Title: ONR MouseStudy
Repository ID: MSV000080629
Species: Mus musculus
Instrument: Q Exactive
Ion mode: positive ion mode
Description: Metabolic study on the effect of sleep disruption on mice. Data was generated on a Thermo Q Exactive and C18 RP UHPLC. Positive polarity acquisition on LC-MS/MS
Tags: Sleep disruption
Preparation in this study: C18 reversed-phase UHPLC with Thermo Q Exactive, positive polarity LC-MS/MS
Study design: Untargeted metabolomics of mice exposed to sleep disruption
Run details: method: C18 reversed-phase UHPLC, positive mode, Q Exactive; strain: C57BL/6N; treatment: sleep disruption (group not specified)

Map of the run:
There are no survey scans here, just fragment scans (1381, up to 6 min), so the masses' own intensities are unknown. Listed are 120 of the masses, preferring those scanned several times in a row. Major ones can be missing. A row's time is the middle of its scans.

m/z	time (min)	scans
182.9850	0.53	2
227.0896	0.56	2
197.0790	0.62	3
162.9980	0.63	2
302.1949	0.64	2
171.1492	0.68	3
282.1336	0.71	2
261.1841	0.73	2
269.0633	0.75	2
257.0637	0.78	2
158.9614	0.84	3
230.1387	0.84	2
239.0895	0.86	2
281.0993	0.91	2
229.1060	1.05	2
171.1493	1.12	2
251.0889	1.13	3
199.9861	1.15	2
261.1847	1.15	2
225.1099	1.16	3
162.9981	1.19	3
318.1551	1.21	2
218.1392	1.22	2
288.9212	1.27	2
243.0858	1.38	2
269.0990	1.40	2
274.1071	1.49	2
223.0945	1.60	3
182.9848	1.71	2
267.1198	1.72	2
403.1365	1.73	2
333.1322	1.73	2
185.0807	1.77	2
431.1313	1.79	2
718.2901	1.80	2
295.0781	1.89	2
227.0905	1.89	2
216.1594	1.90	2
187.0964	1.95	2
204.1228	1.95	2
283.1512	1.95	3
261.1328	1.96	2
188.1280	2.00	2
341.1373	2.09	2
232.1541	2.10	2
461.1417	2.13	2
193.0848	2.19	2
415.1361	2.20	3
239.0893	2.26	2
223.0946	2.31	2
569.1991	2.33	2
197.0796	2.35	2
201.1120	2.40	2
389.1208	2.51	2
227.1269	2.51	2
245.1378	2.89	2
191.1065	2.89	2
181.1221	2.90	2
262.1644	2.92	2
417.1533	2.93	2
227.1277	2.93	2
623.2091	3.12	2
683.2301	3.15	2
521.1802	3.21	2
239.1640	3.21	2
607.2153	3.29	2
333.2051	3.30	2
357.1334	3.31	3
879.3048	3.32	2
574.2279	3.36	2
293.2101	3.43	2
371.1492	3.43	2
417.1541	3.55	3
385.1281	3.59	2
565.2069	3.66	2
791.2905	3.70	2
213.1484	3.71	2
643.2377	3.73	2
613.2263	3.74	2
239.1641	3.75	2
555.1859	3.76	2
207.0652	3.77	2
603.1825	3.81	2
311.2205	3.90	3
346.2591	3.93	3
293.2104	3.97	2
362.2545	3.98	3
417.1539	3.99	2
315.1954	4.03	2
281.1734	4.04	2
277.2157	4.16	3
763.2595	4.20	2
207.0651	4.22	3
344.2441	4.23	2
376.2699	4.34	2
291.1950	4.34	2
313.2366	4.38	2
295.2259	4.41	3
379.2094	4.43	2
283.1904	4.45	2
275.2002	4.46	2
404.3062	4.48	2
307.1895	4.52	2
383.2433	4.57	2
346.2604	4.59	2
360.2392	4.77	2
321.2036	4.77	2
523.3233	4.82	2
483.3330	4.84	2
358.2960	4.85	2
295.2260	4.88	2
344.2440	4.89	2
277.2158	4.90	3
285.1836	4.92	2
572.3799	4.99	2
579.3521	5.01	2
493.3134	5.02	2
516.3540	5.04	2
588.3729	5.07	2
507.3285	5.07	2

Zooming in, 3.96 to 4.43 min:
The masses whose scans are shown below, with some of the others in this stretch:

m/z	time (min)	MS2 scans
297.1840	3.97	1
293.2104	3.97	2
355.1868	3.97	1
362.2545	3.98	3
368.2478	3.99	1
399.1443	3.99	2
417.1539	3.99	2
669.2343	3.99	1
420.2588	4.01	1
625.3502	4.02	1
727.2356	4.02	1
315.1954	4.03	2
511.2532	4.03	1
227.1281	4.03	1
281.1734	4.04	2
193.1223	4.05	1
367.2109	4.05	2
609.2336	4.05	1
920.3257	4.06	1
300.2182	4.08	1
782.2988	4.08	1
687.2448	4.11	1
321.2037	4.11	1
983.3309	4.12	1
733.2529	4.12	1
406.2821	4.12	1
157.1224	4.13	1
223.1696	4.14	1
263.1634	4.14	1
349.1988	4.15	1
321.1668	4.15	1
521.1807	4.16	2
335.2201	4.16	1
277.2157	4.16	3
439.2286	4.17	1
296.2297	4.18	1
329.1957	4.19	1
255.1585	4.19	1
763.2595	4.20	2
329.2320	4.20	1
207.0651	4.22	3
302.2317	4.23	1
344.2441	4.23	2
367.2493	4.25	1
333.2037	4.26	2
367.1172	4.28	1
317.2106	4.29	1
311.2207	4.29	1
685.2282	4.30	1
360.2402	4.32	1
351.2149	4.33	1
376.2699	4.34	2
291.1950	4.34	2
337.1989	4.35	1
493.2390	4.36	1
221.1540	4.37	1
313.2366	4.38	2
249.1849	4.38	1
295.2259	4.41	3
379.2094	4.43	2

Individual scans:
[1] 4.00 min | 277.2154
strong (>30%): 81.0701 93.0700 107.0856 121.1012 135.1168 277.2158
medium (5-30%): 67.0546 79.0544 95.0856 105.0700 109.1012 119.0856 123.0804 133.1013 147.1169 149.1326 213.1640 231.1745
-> The ion is C18H29O2+.
Peak assignments:
- 277.2158 = precursor
- 231.1745 = C16H23O+ (C2H6O lost)
- 213.1640 = C16H21+
- 149.1326 = C11H17+
- 147.1169 = C11H15+
- 135.1168 = C10H15+
- 133.1013 = C10H13+
- 123.0804 = C8H11O+
- 121.1012 = C9H13+
- 119.0856 = C9H11+
- 109.1012 = C8H13+
- 107.0856 = C8H11+
- 105.0700 = C8H9+
- 95.0856 = C7H11+
- 93.0700 = C7H9+
- 81.0701 = C6H9+
- 79.0544 = C6H7+
- 67.0546 = C5H7+

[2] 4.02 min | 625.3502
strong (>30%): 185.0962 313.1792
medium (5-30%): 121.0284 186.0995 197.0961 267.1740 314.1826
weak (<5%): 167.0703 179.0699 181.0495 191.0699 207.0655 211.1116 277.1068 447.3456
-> The ion is C40H49O6+.
Peak assignments:
- 313.1792 = C20H25O3+
- 267.1740 = C19H23O+
- 211.1116 = C15H15O+
- 207.0655 = C11H11O4+
- 197.0961 = C14H13O+
- 185.0962 = C13H13O+
- 121.0284 = C7H5O2+

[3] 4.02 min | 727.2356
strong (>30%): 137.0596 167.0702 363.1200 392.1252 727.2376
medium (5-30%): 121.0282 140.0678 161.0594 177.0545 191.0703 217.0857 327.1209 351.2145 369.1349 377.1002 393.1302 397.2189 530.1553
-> Ion C38H40NaO13+, likely [M+Na]+ of C38H40O13; structure open.
Peak assignments:
- 727.2376 = precursor
- 363.1200 = C20H20NaO5+
- 217.0857 = C13H13O3+
- 191.0703 = C11H11O3+
- 177.0545 = C10H9O3+
- 167.0702 = C9H11O3+
- 161.0594 = C10H9O2+
- 137.0596 = C8H9O2+
- 121.0282 = C7H5O2+

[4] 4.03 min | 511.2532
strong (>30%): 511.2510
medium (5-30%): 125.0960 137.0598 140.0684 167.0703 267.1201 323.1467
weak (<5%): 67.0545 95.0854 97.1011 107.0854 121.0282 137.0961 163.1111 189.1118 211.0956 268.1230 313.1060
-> Ion formula probably C24H40NaO10+.
Peak assignments:
- 511.2510 = precursor
- 267.1201 = C12H20NaO5+
- 189.1118 = C9H17O4+
- 167.0703 = C9H11O3+
- 163.1111 = C11H15O+
- 137.0961 = C9H13O+
- 137.0598 = C8H9O2+
- 125.0960 = C8H13O+
- 121.0282 = C7H5O2+
- 107.0854 = C8H11+
- 97.1011 = C7H13+
- 95.0854 = C7H11+
- 67.0545 = C5H7+

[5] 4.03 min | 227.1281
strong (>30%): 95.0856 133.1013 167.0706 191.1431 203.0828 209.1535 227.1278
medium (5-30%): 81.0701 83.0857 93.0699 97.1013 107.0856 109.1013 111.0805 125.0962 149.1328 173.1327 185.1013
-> The ion is C12H19O4+.
Peak assignments:
- 227.1278 = precursor
- 167.0706 = C9H11O3+ (C3H8O lost)
- 149.1328 = C11H17+ (CH2O4 lost)
- 133.1013 = C10H13+ (C2H6O4 lost)
- 125.0962 = C8H13O+
- 111.0805 = C7H11O+
- 109.1013 = C8H13+
- 107.0856 = C8H11+
- 97.1013 = C7H13+
- 95.0856 = C7H11+
- 93.0699 = C7H9+
- 83.0857 = C6H11+
- 81.0701 = C6H9+

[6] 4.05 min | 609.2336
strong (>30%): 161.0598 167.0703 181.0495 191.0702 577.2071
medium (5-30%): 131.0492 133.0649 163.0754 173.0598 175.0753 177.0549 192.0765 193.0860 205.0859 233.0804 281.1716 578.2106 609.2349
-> Ion formula probably C33H37O11+.
Peak assignments:
- 609.2349 = precursor
- 577.2071 = C32H33O10+ (CH4O lost)
- 233.0804 = C13H13O4+
- 205.0859 = C12H13O3+
- 193.0860 = C11H13O3+
- 191.0702 = C11H11O3+
- 181.0495 = C9H9O4+
- 177.0549 = C10H9O3+
- 175.0753 = C11H11O2+
- 173.0598 = C11H9O2+
- 167.0703 = C9H11O3+
- 163.0754 = C10H11O2+
- 161.0598 = C10H9O2+
- 133.0649 = C9H9O+
- 131.0492 = C9H7O+

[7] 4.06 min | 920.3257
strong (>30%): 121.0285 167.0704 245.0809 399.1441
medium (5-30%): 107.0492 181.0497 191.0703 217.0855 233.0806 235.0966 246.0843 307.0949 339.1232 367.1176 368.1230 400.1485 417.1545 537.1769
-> Ion C47H54NO18+, likely [M+NH4]+ of C47H50O18; structure open.
Peak assignments:
- 537.1769 = C29H29O10+
- 417.1545 = C22H25O8+
- 399.1441 = C22H23O7+
- 367.1176 = C21H19O6+
- 339.1232 = C20H19O5+
- 307.0949 = C19H15O4+
- 245.0809 = C14H13O4+
- 235.0966 = C13H15O4+
- 233.0806 = C13H13O4+
- 217.0855 = C13H13O3+
- 191.0703 = C11H11O3+
- 181.0497 = C9H9O4+
- 167.0704 = C9H11O3+
- 121.0285 = C7H5O2+
- 107.0492 = C7H7O+

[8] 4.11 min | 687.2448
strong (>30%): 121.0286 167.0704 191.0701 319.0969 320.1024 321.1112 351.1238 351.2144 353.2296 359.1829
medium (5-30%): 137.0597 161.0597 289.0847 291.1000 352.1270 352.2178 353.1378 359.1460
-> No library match. Formula candidates: C26H43N2O19+ 0.17.

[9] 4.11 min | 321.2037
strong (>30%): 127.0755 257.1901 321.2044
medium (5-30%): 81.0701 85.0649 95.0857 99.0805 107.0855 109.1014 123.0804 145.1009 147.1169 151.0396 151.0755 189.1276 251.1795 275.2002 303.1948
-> The ion is C19H29O4+.
Peak assignments:
- 321.2044 = precursor
- 303.1948 = C19H27O3+ (H2O lost)
- 275.2002 = C18H27O2+ (CH2O2 lost)
- 257.1901 = C18H25O+ (CH2O2 + H2O lost)
- 189.1276 = C13H17O+
- 151.0755 = C9H11O2+
- 151.0396 = C8H7O3+
- 147.1169 = C11H15+
- 145.1009 = C11H13+
- 127.0755 = C7H11O2+
- 123.0804 = C8H11O+
- 109.1014 = C8H13+
- 107.0855 = C8H11+
- 99.0805 = C6H11O+
- 95.0857 = C7H11+
- 85.0649 = C5H9O+
- 81.0701 = C6H9+

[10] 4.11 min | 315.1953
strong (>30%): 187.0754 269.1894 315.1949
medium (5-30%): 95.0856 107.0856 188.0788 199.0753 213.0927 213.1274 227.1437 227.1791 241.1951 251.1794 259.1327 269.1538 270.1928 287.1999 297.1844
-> The ion is C20H27O3+.
Peak assignments:
- 315.1949 = precursor
- 297.1844 = C20H25O2+ (H2O lost)
- 287.1999 = C19H27O2+ (CO lost)
- 269.1894 = C19H25O+ (CH2O2 lost)
- 269.1538 = C18H21O2+ (C2H6O lost)
- 259.1327 = C16H19O3+ (C4H8 lost)
- 251.1794 = C19H23+ (CH2O2 + H2O lost)
- 241.1951 = C18H25+ (C2H2O3 lost)
- 227.1791 = C17H23+ (C3H4O3 lost)
- 227.1437 = C16H19O+ (C4H8O2 lost)
- 213.1274 = C15H17O+
- 199.0753 = C13H11O2+
- 187.0754 = C12H11O2+
- 107.0856 = C8H11+
- 95.0856 = C7H11+

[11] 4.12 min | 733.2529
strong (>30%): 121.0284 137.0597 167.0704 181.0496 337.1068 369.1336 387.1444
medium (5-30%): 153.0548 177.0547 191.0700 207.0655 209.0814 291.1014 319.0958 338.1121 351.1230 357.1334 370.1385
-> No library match. Formula candidates: C27H45N2O21+ 0.14.

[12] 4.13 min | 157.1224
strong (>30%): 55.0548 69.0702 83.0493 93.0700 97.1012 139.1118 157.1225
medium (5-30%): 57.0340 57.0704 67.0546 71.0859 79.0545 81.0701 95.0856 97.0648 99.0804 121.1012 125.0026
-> Ion C9H17O2+, likely [M+H]+ of C9H16O2; structure open.
Peak assignments:
- 157.1225 = precursor
- 139.1118 = C9H15O+ (H2O lost)
- 121.1012 = C9H13+ (2 H2O lost)
- 99.0804 = C6H11O+ (C3H6O lost)
- 97.1012 = C7H13+ (C2H4O2 lost)
- 97.0648 = C6H9O+ (C3H8O lost)
- 95.0856 = C7H11+ (C2H6O2 lost)
- 93.0700 = C7H9+
- 83.0493 = C5H7O+ (C4H10O lost)
- 81.0701 = C6H9+ (C3H8O2 lost)
- 79.0545 = C6H7+
- 71.0859 = C5H11+ (C4H6O2 lost)
- 69.0702 = C5H9+ (C4H8O2 lost)
- 67.0546 = C5H7+ (C4H10O2 lost)
- 57.0704 = C4H9+
- 57.0340 = C3H5O+
- 55.0548 = C4H7+

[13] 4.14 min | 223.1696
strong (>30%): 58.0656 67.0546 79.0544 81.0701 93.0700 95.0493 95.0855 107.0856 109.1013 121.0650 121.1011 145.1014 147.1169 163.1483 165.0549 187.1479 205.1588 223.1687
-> The ion is C14H23O2+.
Structure candidates for C14H22O2 [M+H]+, most likely first:
- 14-methyl-1-oxacyclotetradeca-3,5-dien-2-one, CC1CCCCCCCC=CC=CC(=O)O1 (0.05)
- 13-ethyl-1-oxacyclotrideca-6,9-dien-2-one, CCC1CCC=CCC=CCCCC(=O)O1 (0.04)
- none of these (0.91)
Peak assignments:
- 223.1687 = precursor
- 205.1588 = C14H21O+ (H2O lost)
- 187.1479 = C14H19+ (2 H2O lost)
- 163.1483 = C12H19+ (C2H4O2 lost)
- 147.1169 = C11H15+ (C3H8O2 lost)
- 145.1014 = C11H13+
- 121.1011 = C9H13+
- 121.0650 = C8H9O+
- 109.1013 = C8H13+
- 107.0856 = C8H11+
- 95.0855 = C7H11+
- 95.0493 = C6H7O+
- 93.0700 = C7H9+
- 81.0701 = C6H9+
- 79.0544 = C6H7+
- 67.0546 = C5H7+

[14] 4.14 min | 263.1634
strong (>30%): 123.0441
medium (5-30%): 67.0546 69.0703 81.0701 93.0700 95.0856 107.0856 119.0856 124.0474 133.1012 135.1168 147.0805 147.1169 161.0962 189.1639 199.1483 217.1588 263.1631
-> The ion is C16H23O3+.
Peak assignments:
- 263.1631 = precursor
- 217.1588 = C15H21O+ (CH2O2 lost)
- 199.1483 = C15H19+ (CH2O2 + H2O lost)
- 189.1639 = C14H21+ (C2H2O3 lost)
- 161.0962 = C11H13O+
- 147.1169 = C11H15+
- 147.0805 = C10H11O+
- 135.1168 = C10H15+
- 133.1012 = C10H13+
- 123.0441 = C7H7O2+
- 119.0856 = C9H11+
- 107.0856 = C8H11+
- 95.0856 = C7H11+
- 93.0700 = C7H9+
- 81.0701 = C6H9+
- 69.0703 = C5H9+
- 67.0546 = C5H7+

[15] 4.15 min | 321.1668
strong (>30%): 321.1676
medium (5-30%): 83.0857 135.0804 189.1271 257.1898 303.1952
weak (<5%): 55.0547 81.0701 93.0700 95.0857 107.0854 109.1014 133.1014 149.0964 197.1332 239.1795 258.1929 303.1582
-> Ion formula probably C16H26NaO5+.
Structure candidates for C16H26O5 [M+Na]+, most likely first:
- Artemether, COC1OC2OC3(C)CCC4C(C)CCC(C1C)C24OO3 (0.10)
- none of these (0.90)
Peak assignments:
- 321.1676 = precursor
- 303.1582 = C16H24NaO4+ (H2O lost)
- 197.1332 = C15H17+
- 189.1271 = C13H17O+
- 149.0964 = C10H13O+
- 135.0804 = C9H11O+
- 133.1014 = C10H13+
- 109.1014 = C8H13+
- 107.0854 = C8H11+
- 95.0857 = C7H11+
- 93.0700 = C7H9+
- 83.0857 = C6H11+
- 81.0701 = C6H9+
- 55.0547 = C4H7+

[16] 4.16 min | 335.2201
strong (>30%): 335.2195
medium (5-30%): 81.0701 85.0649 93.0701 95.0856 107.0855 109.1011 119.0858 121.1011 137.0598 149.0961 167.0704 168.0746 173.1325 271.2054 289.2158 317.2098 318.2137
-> Ion formula probably C20H31O4+.
Peak assignments:
- 335.2195 = precursor
- 317.2098 = C20H29O3+ (H2O lost)
- 289.2158 = C19H29O2+ (CH2O2 lost)
- 271.2054 = C19H27O+ (CH2O2 + H2O lost)
- 173.1325 = C13H17+
- 167.0704 = C9H11O3+
- 149.0961 = C10H13O+
- 137.0598 = C8H9O2+
- 121.1011 = C9H13+
- 119.0858 = C9H11+
- 109.1011 = C8H13+
- 107.0855 = C8H11+
- 95.0856 = C7H11+
- 93.0701 = C7H9+
- 85.0649 = C5H9O+
- 81.0701 = C6H9+

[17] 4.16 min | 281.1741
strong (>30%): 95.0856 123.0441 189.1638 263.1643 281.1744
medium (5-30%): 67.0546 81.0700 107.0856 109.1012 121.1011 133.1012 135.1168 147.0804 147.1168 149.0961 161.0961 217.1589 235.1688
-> The ion is C16H25O4+.
Structure candidates for C16H24O4 [M+H]+, most likely first:
- CC1CCCC=CC2CC(O)CC2C(O)C=CC(=O)O1 (0.11)
- none of these (0.89)
Peak assignments:
- 281.1744 = precursor
- 263.1643 = C16H23O3+ (H2O lost)
- 235.1688 = C15H23O2+ (CH2O2 lost)
- 217.1589 = C15H21O+ (CH2O2 + H2O lost)
- 189.1638 = C14H21+ (C2H4O4 lost)
- 161.0961 = C11H13O+
- 149.0961 = C10H13O+
- 147.1168 = C11H15+
- 147.0804 = C10H11O+
- 135.1168 = C10H15+
- 133.1012 = C10H13+
- 123.0441 = C7H7O2+
- 121.1011 = C9H13+
- 109.1012 = C8H13+
- 107.0856 = C8H11+
- 95.0856 = C7H11+
- 81.0700 = C6H9+
- 67.0546 = C5H7+

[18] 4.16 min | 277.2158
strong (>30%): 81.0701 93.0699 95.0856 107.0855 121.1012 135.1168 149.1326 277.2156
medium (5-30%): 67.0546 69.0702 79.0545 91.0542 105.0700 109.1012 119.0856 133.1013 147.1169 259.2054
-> The ion is C18H29O2+. Likely class: Fatty Acyls.
Peak assignments:
- 277.2156 = precursor
- 259.2054 = C18H27O+ (H2O lost)
- 149.1326 = C11H17+
- 147.1169 = C11H15+
- 135.1168 = C10H15+
- 133.1013 = C10H13+
- 121.1012 = C9H13+
- 119.0856 = C9H11+
- 109.1012 = C8H13+
- 107.0855 = C8H11+
- 105.0700 = C8H9+
- 95.0856 = C7H11+
- 93.0699 = C7H9+
- 91.0542 = C7H7+
- 81.0701 = C6H9+
- 79.0545 = C6H7+
- 69.0702 = C5H9+
- 67.0546 = C5H7+

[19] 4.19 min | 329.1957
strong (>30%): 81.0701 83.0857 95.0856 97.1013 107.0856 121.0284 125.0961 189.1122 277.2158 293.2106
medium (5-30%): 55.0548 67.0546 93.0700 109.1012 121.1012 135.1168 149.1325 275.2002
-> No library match. No confident formula. Precursor loses C6H12O6 to 149.1325. Fragments with one fitting formula: 149.1325 C11H17+, 135.1168 C10H15+, 121.1012 C9H13+, 109.1012 C8H13+, 107.0856 C8H11+, 97.1013 C7H13+, 95.0856 C7H11+, 93.0700 C7H9+, 83.0857 C6H11+, 81.0701 C6H9+, 67.0546 C5H7+, 55.0548 C4H7+.

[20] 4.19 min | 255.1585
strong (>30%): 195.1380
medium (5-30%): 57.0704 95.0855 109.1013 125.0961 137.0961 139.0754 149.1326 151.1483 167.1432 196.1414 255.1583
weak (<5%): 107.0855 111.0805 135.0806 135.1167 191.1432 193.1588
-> Ion C14H23O4+, likely [M+H]+ of C14H22O4; structure open.
Peak assignments:
- 255.1583 = precursor
- 195.1380 = C12H19O2+ (C2H4O2 lost)
- 167.1432 = C11H19O+ (C3H4O3 lost)
- 151.1483 = C11H19+
- 149.1326 = C11H17+
- 139.0754 = C8H11O2+
- 137.0961 = C9H13O+
- 135.0806 = C9H11O+
- 125.0961 = C8H13O+
- 109.1013 = C8H13+
- 95.0855 = C7H11+
- 57.0704 = C4H9+

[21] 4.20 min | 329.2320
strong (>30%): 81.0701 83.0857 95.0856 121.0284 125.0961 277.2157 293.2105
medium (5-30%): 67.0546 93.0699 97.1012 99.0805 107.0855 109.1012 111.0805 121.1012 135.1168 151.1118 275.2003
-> The ion is C18H33O5+. Another ion of the same compound would help confirm this.
Peak assignments:
- 293.2105 = C18H29O3+ (2 H2O lost)
- 275.2003 = C18H27O2+ (3 H2O lost)
- 151.1118 = C10H15O+
- 135.1168 = C10H15+
- 125.0961 = C8H13O+
- 121.1012 = C9H13+
- 121.0284 = C7H5O2+
- 111.0805 = C7H11O+
- 109.1012 = C8H13+
- 107.0855 = C8H11+
- 99.0805 = C6H11O+
- 97.1012 = C7H13+
- 95.0856 = C7H11+
- 93.0699 = C7H9+
- 83.0857 = C6H11+
- 81.0701 = C6H9+
- 67.0546 = C5H7+

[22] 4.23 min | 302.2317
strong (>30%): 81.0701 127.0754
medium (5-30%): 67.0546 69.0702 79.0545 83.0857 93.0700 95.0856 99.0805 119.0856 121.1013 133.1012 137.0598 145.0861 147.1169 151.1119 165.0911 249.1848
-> Ion C16H32NO4+, likely [M+NH4]+ of C16H28O4; structure open.
Peak assignments:
- 249.1848 = C16H25O2+ (2 H2O + NH3 lost)
- 165.0911 = C10H13O2+
- 151.1119 = C10H15O+
- 147.1169 = C11H15+
- 145.0861 = C7H13O3+
- 137.0598 = C8H9O2+
- 133.1012 = C10H13+
- 127.0754 = C7H11O2+
- 121.1013 = C9H13+
- 119.0856 = C9H11+
- 99.0805 = C6H11O+
- 95.0856 = C7H11+
- 93.0700 = C7H9+
- 83.0857 = C6H11+
- 81.0701 = C6H9+
- 79.0545 = C6H7+
- 69.0702 = C5H9+
- 67.0546 = C5H7+

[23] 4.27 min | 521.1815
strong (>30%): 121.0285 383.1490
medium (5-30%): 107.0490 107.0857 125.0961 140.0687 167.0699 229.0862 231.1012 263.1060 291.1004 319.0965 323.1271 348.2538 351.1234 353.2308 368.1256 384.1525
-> The ion is C29H29O9+.
Peak assignments:
- 383.1490 = C22H23O6+
- 368.1256 = C21H20O6+•
- 351.1234 = C21H19O5+
- 323.1271 = C20H19O4+
- 319.0965 = C20H15O4+
- 291.1004 = C19H15O3+
- 263.1060 = C18H15O2+
- 231.1012 = C14H15O3+
- 229.0862 = C14H13O3+
- 167.0699 = C9H11O3+
- 125.0961 = C8H13O+
- 121.0285 = C7H5O2+
- 107.0857 = C8H11+
- 107.0490 = C7H7O+

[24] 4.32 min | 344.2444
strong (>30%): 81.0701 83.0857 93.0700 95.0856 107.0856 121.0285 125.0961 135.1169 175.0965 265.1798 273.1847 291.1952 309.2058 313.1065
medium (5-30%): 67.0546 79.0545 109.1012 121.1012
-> Ion C18H34NO5+, likely [M+NH4]+ of C18H30O5; structure open.
Peak assignments:
- 309.2058 = C18H29O4+ (H2O + NH3 lost)
- 291.1952 = C18H27O3+ (2 H2O + NH3 lost)
- 273.1847 = C18H25O2+
- 265.1798 = C16H25O3+
- 175.0965 = C8H15O4+
- 135.1169 = C10H15+
- 125.0961 = C8H13O+
- 121.1012 = C9H13+
- 121.0285 = C7H5O2+
- 109.1012 = C8H13+
- 107.0856 = C8H11+
- 95.0856 = C7H11+
- 93.0700 = C7H9+
- 83.0857 = C6H11+
- 81.0701 = C6H9+
- 79.0545 = C6H7+
- 67.0546 = C5H7+

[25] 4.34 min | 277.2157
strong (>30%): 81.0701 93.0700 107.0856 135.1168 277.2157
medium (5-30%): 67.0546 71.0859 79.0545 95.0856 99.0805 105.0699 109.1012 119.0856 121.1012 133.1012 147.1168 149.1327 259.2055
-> The ion is C18H29O2+.
Peak assignments:
- 277.2157 = precursor
- 259.2055 = C18H27O+ (H2O lost)
- 149.1327 = C11H17+
- 147.1168 = C11H15+
- 135.1168 = C10H15+
- 133.1012 = C10H13+
- 121.1012 = C9H13+
- 119.0856 = C9H11+
- 109.1012 = C8H13+
- 107.0856 = C8H11+
- 105.0699 = C8H9+
- 99.0805 = C6H11O+
- 95.0856 = C7H11+
- 93.0700 = C7H9+
- 81.0701 = C6H9+
- 79.0545 = C6H7+
- 71.0859 = C5H11+
- 67.0546 = C5H7+

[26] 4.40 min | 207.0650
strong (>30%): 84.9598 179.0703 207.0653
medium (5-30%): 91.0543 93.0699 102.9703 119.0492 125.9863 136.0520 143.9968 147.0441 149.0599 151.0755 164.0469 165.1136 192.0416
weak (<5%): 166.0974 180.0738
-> Ion formula probably C11H11O4+.
Peak assignments:
- 207.0653 = precursor
- 192.0416 = C10H8O4+•
- 179.0703 = C10H11O3+ (CO lost)
- 164.0469 = C9H8O3+•
- 151.0755 = C9H11O2+ (C2O2 lost)
- 149.0599 = C9H9O2+ (C2H2O2 lost)
- 147.0441 = C9H7O2+ (C2H4O2 lost)
- 136.0520 = C8H8O2+•
- 119.0492 = C8H7O+ (C3H4O3 lost)
- 93.0699 = C7H9+
- 91.0543 = C7H7+

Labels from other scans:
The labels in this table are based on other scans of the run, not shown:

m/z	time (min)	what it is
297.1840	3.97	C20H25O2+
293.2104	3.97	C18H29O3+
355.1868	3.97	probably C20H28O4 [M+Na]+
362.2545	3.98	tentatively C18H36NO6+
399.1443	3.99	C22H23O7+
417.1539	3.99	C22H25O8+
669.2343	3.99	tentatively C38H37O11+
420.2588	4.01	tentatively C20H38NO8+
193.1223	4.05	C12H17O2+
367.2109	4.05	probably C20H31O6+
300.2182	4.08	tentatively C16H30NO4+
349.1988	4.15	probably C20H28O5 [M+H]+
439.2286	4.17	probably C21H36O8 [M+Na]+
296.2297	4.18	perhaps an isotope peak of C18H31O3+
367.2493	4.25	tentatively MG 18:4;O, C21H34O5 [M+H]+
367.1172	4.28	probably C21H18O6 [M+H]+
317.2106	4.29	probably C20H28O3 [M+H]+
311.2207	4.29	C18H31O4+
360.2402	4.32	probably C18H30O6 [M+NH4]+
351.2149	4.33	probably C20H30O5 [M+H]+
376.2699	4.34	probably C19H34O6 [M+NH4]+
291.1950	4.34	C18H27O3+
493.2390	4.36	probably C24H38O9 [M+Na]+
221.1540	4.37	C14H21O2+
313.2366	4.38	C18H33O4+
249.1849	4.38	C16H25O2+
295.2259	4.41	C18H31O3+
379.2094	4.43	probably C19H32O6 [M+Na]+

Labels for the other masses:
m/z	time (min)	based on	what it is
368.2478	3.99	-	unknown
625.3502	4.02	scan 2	C40H49O6+
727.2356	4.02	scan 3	probably C38H40O13 [M+Na]+
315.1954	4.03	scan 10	C20H27O3+
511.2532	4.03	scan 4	tentatively C24H40NaO10+
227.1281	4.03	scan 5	C12H19O4+
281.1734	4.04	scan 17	C16H25O4+
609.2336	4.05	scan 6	tentatively C33H37O11+
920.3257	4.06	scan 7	probably C47H50O18 [M+NH4]+
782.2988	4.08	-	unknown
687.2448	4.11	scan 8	unknown
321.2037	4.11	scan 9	C19H29O4+
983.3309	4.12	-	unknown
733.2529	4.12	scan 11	unknown
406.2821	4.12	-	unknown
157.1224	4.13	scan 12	probably C9H16O2 [M+H]+
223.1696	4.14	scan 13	C14H23O2+
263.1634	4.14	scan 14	C16H23O3+
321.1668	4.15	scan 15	tentatively C16H26NaO5+
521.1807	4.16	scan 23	C29H29O9+
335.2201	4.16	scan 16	tentatively C20H31O4+
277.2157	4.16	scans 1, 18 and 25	C18H29O2+
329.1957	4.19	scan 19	unknown
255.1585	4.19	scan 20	probably C14H22O4 [M+H]+
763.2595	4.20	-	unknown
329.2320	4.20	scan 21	probably C18H33O5+
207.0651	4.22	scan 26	tentatively C11H11O4+
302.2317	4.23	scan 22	probably C16H28O4 [M+NH4]+
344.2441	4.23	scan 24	probably C18H30O5 [M+NH4]+
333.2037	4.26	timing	probably [M+H-H2O]+ of the molecule that gives 351.2149 (C20H30O5)
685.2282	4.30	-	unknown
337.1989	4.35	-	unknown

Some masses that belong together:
- At 4.33 min, 2 masses probably come from one molecule, C20H30O5: 351.2149 [M+H]+ and 333.2037 [M+H-H2O]+.